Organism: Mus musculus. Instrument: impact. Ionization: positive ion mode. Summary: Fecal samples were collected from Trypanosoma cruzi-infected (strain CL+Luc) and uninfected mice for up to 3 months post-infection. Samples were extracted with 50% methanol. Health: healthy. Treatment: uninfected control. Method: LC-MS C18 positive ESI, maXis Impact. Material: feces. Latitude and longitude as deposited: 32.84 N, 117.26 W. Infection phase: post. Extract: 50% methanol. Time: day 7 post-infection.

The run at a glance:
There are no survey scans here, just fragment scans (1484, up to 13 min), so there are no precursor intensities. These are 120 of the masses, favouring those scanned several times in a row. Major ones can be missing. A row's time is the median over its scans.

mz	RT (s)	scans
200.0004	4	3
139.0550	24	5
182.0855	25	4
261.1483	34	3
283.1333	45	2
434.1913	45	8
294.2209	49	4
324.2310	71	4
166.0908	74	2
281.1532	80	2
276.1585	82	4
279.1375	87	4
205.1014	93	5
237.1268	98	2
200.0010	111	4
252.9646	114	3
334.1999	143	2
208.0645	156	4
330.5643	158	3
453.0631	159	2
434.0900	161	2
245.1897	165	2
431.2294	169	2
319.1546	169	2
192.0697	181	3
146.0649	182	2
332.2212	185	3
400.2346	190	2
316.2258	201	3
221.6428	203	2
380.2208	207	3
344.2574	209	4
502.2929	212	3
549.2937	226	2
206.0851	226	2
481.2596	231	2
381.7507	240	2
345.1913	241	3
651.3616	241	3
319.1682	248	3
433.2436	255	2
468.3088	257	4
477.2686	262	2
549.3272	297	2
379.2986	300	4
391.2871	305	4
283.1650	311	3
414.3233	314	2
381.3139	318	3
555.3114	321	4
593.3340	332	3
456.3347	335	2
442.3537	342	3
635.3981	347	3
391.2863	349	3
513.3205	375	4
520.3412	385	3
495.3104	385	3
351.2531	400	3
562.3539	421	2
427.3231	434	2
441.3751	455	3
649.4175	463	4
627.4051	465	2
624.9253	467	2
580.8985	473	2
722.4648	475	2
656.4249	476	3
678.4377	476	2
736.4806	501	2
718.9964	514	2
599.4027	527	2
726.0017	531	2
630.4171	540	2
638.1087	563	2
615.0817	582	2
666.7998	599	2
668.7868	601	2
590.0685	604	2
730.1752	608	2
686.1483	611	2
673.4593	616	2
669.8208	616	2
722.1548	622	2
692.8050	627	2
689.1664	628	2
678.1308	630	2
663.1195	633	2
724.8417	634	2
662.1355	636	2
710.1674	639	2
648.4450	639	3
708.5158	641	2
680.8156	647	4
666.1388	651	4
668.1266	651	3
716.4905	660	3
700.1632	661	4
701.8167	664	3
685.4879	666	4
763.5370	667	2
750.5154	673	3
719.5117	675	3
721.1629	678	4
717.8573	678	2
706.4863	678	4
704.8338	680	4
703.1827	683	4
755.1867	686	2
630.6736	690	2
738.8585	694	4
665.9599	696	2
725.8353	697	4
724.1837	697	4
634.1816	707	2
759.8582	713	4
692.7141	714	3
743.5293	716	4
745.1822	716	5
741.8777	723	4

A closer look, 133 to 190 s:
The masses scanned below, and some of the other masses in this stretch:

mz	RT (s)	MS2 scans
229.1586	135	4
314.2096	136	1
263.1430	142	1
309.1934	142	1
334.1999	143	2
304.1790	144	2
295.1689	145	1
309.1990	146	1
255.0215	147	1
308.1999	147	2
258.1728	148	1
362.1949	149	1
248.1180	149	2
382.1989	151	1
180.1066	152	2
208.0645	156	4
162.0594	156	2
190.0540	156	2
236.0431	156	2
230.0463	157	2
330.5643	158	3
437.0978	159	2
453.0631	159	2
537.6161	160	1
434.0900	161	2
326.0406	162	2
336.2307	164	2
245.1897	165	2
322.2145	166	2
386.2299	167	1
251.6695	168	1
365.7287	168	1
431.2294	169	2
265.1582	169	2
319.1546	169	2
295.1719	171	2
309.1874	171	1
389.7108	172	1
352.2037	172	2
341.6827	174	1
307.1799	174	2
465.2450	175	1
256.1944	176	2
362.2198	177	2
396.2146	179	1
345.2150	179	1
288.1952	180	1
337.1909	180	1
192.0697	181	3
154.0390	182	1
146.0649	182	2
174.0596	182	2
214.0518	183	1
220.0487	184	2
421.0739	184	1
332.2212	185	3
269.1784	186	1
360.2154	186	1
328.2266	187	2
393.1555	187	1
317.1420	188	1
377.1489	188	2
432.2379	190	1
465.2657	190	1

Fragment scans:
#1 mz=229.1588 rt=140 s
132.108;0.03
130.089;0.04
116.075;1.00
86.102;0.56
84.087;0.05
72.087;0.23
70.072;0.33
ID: Tentative composition C16H21O+. Possibly formed in the source. Some main peaks are unassigned, so the spectrum may be mixed.

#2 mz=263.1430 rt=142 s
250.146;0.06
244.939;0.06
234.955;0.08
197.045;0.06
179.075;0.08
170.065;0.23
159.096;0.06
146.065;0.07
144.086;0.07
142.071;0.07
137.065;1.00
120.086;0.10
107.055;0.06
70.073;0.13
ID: Tentative formulas, best first: C11H23N2O3S+ 0.31.

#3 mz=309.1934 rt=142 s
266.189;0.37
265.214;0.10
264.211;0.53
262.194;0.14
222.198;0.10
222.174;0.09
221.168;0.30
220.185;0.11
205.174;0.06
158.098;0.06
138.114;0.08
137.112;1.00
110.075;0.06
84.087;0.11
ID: Mass differences fit HNCO to 266.189. Fragments with one fitting formula: 158.098 C11H12N+.

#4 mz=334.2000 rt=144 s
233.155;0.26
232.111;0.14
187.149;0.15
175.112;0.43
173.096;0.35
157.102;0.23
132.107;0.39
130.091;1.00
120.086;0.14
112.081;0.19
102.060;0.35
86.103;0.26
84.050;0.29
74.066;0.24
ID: Fragments with one fitting formula: 157.102 C12H13+.

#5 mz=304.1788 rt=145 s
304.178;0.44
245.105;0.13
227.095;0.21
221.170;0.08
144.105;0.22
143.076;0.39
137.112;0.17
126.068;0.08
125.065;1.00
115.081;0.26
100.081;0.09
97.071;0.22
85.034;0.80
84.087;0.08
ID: Composition C14H26NO6+; not identified further. Some main peaks are unassigned, so the spectrum may be mixed.

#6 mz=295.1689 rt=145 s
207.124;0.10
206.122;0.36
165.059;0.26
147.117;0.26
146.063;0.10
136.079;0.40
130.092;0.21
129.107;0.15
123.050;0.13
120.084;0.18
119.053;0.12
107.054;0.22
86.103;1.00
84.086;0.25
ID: Tentative composition C15H23N2O4+. A better scan would help confirm this. Some main peaks are unassigned, so the spectrum may be mixed.

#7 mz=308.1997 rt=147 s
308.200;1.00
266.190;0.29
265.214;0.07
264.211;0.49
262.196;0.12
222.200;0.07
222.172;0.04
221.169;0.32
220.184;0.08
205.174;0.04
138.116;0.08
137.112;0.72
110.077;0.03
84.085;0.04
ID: Tentative composition C16H26N3O3+. A better scan would help confirm this.

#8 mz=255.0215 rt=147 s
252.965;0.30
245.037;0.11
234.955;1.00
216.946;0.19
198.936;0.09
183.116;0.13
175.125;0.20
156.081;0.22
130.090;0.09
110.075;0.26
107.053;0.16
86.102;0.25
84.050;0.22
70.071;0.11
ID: Likely inorganic or metal-containing ion. A better scan would help confirm this.

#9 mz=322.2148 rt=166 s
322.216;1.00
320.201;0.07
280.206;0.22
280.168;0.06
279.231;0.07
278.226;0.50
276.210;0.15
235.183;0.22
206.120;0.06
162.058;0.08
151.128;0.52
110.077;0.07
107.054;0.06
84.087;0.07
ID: Mass differences fit C2H2O to 280.206, C3H6 to 280.168, CO2 to 278.226, CH2O2 to 276.210.

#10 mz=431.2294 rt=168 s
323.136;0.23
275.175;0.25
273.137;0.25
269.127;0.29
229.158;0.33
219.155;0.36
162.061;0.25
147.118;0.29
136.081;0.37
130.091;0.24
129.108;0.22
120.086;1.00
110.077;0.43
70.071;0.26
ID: Fragments with one fitting formula: 147.118 C11H15+.

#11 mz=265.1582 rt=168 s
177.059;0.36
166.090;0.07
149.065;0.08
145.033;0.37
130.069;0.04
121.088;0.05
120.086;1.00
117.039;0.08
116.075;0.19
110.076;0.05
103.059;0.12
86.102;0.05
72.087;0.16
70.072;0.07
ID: C14H21N2O3+; most likely C14H20N2O3 as [M+H]+. No structure assigned. Some main peaks are unassigned, so the spectrum may be mixed.

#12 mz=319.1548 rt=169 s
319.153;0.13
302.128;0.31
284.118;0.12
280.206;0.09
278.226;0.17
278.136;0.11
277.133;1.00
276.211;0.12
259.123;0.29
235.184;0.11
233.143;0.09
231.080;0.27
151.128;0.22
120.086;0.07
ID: Tentative composition C14H19N6O3+. A better scan would help confirm this.
Peak formulas, by exact mass:
  231.080 = C12H11N2O3+ (loss of C2H8N4)
  233.143 = C12H17N4O+ (loss of C2H2N2O2)
  259.123 = C13H15N4O2+ (loss of CH4N2O)
  277.133 = C13H17N4O3+ (loss of CH2N2)
  284.118 = C14H14N5O2+ (loss of H2O + NH3)
  302.128 = C14H16N5O3+ (loss of NH3)
  319.153 = C14H19N6O3+ (precursor)

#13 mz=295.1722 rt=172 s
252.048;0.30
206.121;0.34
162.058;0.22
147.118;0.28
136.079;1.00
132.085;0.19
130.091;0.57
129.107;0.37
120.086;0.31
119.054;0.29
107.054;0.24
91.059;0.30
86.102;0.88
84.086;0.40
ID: Fragments with one fitting formula: 147.118 C11H15+.

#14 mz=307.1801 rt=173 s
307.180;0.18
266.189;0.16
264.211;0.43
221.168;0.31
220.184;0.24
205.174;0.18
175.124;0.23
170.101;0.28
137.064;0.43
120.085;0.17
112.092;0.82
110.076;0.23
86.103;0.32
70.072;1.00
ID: No annotation.

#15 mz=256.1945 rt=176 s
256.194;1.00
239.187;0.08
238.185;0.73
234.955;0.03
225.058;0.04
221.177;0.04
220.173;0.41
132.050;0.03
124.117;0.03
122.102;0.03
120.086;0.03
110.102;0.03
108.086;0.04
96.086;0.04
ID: Tentative composition C14H26NO3+. A better scan would help confirm this.

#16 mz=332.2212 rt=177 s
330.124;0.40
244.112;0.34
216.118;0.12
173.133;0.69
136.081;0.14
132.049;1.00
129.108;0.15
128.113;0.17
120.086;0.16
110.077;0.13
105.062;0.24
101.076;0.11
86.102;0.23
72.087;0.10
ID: Tentative composition C15H30N3O5+. A better scan would help confirm this. Some main peaks are unassigned, so the spectrum may be mixed.

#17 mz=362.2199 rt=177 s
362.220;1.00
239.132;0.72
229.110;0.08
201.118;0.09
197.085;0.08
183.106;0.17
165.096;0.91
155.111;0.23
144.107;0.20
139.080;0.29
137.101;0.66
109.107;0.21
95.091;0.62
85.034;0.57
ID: Tentative composition C17H32NO7+. Some main peaks are unassigned, so the spectrum may be mixed.

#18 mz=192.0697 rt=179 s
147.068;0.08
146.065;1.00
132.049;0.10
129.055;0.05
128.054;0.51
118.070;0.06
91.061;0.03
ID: Tentatively N-acetyl-dl-methionine, CSCCC(NC(C)=O)C(=O)O (C7H13NO3S, [M+H]+).
Peak formulas, by exact mass:
  118.070 = C5H12NS+ (loss of C2H2O3)
  128.054 = C6H10NS+ (loss of CH2O2 + H2O)
  132.049 = C5H10NOS+ (loss of C2H4O2)
  146.065 = C6H12NOS+ (loss of CH2O2)
Chance of each structure for C7H13NO3S [M+H]+:
  N-acetyl-dl-methionine, CSCCC(NC(C)=O)C(=O)O (0.52)
  CC(=O)CNC(CCS)C(=O)O (0.05)
  not listed (0.43)

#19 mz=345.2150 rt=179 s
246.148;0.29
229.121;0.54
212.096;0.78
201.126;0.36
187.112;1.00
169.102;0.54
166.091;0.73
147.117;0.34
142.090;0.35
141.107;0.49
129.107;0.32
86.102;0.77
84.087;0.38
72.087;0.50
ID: C15H29N4O5+; most likely C15H28N4O5 as [M+H]+. No structure assigned.

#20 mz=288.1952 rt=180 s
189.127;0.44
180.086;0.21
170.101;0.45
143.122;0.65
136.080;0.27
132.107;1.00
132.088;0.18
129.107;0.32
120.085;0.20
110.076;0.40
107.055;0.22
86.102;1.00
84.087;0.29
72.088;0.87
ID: Tentative composition C13H26N3O4+. A better scan would help confirm this. Some main peaks are unassigned, so the spectrum may be mixed.

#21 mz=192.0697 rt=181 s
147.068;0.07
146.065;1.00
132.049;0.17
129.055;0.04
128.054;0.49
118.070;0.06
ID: Tentatively N-acetyl-dl-methionine, CSCCC(NC(C)=O)C(=O)O (C7H13NO3S, [M+H]+). Likely class: Carboxylic acids and derivatives.
Peak formulas, by exact mass:
  118.070 = C5H12NS+ (loss of C2H2O3)
  128.054 = C6H10NS+ (loss of CH2O2 + H2O)
  129.055 = C6H9O3+ (loss of CH5NS)
  132.049 = C5H10NOS+ (loss of C2H4O2)
  146.065 = C6H12NOS+ (loss of CH2O2)
Chance of each structure for C7H13NO3S [M+H]+:
  N-acetyl-dl-methionine, CSCCC(NC(C)=O)C(=O)O (0.52)
  CC(=O)CNC(CCS)C(=O)O (0.05)
  not listed (0.43)

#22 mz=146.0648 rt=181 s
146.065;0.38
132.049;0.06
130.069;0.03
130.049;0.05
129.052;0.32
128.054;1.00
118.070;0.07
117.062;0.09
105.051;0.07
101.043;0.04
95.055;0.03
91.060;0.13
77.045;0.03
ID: C6H12NOS+; most likely C6H11NOS as [M+H]+. No structure assigned. A better scan would help confirm this.
Peak formulas, by exact mass:
  118.070 = C5H12NS+ (loss of CO)
  128.054 = C6H10NS+ (loss of H2O)
  132.049 = C5H10NOS+ (loss of CH2)
  146.065 = C6H12NOS+ (precursor)

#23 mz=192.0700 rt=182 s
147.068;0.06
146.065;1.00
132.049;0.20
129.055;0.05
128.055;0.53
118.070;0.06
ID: Tentatively N-acetyl-dl-methionine, CSCCC(NC(C)=O)C(=O)O (C7H13NO3S, [M+H]+). Likely class: Carboxylic acids and derivatives.
Peak formulas, by exact mass:
  118.070 = C5H12NS+ (loss of C2H2O3)
  128.055 = C6H10NS+ (loss of CH2O2 + H2O)
  129.055 = C6H9O3+ (loss of CH5NS)
  132.049 = C5H10NOS+ (loss of C2H4O2)
  146.065 = C6H12NOS+ (loss of CH2O2)
Chance of each structure for C7H13NO3S [M+H]+:
  N-acetyl-dl-methionine, CSCCC(NC(C)=O)C(=O)O (0.52)
  CC(=O)CNC(CCS)C(=O)O (0.05)
  not listed (0.43)

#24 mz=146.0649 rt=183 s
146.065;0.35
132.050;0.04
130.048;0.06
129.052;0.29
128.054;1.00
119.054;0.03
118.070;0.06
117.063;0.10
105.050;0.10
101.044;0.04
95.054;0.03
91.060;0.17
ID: C6H12NOS+; most likely C6H11NOS as [M+H]+. No structure assigned. A better scan would help confirm this.
Peak formulas, by exact mass:
  118.070 = C5H12NS+ (loss of CO)
  128.054 = C6H10NS+ (loss of H2O)
  132.050 = C5H10NOS+ (loss of CH2)
  146.065 = C6H12NOS+ (precursor)

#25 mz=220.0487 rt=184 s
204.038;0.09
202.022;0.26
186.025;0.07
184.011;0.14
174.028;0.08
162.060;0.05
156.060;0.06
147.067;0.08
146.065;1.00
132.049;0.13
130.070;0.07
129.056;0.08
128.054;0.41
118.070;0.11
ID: Tentative formulas, best first: C8H14NO2S2+ 0.26.

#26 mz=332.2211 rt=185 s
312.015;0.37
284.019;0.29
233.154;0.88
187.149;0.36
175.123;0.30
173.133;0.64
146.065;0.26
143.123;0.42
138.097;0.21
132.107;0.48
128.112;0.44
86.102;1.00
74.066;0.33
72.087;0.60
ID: C15H30N3O5+; most likely C15H29N3O5 as [M+H]+. No structure assigned. Some main peaks are unassigned, so the spectrum may be mixed.

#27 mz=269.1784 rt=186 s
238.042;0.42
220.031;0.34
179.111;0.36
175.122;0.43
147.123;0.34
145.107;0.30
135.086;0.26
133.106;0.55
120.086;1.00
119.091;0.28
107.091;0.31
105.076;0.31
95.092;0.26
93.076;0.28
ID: Tentative composition C15H25O4+. A better scan would help confirm this. Some main peaks are unassigned, so the spectrum may be mixed.

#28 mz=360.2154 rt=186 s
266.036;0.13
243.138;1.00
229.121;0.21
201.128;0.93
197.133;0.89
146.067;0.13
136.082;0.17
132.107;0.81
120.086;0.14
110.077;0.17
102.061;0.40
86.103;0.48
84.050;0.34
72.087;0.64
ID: C16H30N3O6+; most likely C16H29N3O6 as [M+H]+. No structure assigned.

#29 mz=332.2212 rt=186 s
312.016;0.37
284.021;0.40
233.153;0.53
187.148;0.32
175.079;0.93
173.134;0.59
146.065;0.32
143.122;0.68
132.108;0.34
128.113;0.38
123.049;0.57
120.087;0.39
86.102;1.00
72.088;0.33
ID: Tentative composition C15H30N3O5+. A better scan would help confirm this. Some main peaks are unassigned, so the spectrum may be mixed.

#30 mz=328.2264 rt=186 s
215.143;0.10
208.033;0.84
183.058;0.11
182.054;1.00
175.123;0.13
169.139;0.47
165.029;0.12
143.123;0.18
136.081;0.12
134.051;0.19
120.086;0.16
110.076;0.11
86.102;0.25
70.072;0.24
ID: Tentative composition C16H30N3O4+. A better scan would help confirm this. Some main peaks are unassigned, so the spectrum may be mixed.

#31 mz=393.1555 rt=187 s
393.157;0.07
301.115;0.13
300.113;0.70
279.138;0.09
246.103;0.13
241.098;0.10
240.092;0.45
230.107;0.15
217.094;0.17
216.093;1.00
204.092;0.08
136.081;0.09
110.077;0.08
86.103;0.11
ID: Tentatively COC(=O)NC(C(=O)OC)C(O)Cc1c(C)nc2n(C)c3nc[nH]c3c(=O)n12 (C16H20N6O6, [M+H]+).
Peak formulas, by exact mass:
  300.113 = C14H14N5O3+ (loss of C2H7NO3)
  393.157 = C16H21N6O6+ (precursor)
Chance of each structure for C16H20N6O6 [M+H]+:
  COC(=O)NC(C(=O)OC)C(O)Cc1c(C)nc2n(C)c3nc[nH]c3c(=O)n12 (0.63)
  COC(=O)NC(CC(O)c1c(C)nc2n(C)c3nc[nH]c3c(=O)n12)C(=O)OC (in silico) (0.03)
  not listed (0.34)

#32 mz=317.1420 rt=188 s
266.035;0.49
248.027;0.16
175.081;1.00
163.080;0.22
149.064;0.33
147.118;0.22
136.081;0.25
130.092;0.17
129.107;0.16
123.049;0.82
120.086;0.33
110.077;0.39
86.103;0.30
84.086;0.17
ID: Tentative composition C18H21O5+. A better scan would help confirm this. Some main peaks are unassigned, so the spectrum may be mixed.

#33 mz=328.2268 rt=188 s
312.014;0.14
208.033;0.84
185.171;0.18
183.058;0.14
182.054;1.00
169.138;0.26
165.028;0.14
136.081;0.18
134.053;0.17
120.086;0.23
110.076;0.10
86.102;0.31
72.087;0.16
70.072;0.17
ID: Tentative composition C16H30N3O4+. A better scan would help confirm this. Some main peaks are unassigned, so the spectrum may be mixed.

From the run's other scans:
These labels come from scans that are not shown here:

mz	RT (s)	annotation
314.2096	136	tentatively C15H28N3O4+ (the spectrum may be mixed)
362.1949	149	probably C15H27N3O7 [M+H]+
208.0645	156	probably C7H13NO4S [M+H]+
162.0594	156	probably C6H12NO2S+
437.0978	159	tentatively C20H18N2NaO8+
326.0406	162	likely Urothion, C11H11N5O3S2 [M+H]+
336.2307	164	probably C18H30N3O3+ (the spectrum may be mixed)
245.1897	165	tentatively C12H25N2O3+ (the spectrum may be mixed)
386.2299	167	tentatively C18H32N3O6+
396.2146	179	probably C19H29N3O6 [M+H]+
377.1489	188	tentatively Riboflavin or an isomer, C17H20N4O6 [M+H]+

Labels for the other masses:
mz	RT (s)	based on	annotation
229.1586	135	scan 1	tentatively C16H21O+ (the spectrum may be mixed)
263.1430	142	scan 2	no label
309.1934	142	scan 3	no label
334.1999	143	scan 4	no label
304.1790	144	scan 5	probably C14H26NO6+ (the spectrum may be mixed)
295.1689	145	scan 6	tentatively C15H23N2O4+ (the spectrum may be mixed)
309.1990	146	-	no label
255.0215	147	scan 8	probably an inorganic or metal-containing ion
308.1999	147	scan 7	tentatively C16H26N3O3+
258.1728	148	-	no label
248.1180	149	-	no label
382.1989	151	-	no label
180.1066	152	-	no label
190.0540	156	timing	probably [M+H-H2O]+ of the molecule that gives 208.0645 (C7H13NO4S)
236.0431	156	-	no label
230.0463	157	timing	probably [M+Na]+ of the molecule that gives 208.0645 (C7H13NO4S)
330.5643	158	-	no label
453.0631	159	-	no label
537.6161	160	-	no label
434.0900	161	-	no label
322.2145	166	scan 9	no label
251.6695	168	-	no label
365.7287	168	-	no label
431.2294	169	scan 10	no label
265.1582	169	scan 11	probably C14H20N2O3 [M+H]+ (the spectrum may be mixed)
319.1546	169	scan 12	tentatively C14H19N6O3+
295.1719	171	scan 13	no label
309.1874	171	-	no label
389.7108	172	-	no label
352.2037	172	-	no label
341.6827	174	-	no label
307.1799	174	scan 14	no label
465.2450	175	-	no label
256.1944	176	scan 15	tentatively C14H26NO3+
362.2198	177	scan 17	tentatively C17H32NO7+ (the spectrum may be mixed)
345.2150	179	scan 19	probably C15H28N4O5 [M+H]+
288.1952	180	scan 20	tentatively C13H26N3O4+ (the spectrum may be mixed)
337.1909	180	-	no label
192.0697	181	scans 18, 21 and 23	tentatively N-acetyl-dl-methionine, C7H13NO3S [M+H]+
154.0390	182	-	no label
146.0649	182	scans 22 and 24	probably C6H11NOS [M+H]+
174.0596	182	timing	probably [M+H-H2O]+ of the molecule that gives 192.0697 (tentatively N-acetyl-dl-methionine)
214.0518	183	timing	probably [M+Na]+ of the molecule that gives 192.0697 (tentatively N-acetyl-dl-methionine)
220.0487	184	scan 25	no label
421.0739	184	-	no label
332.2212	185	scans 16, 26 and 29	probably C15H29N3O5 [M+H]+ (the spectrum may be mixed)
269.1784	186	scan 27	tentatively C15H25O4+ (the spectrum may be mixed)
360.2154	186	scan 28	probably C16H29N3O6 [M+H]+
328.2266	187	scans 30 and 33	tentatively C16H30N3O4+ (the spectrum may be mixed)
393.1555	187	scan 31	tentatively COC(=O)NC(C(=O)OC)C(O)Cc1c(C)nc2n(C)c3nc[nH]c3c(=O)n12, C16H20N6O6 [M+H]+
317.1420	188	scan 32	tentatively C18H21O5+ (the spectrum may be mixed)
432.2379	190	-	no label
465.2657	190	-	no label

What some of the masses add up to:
- At 156 s, 3 masses probably come from one molecule, C7H13NO4S: 208.0645 [M+H]+, 230.0463 [M+Na]+ and 190.0540 [M+H-H2O]+.
- At 181 s, 3 masses probably come from one molecule, tentatively N-acetyl-dl-methionine (C7H13NO3S): 192.0697 [M+H]+, 214.0518 [M+Na]+ and 174.0596 [M+H-H2O]+.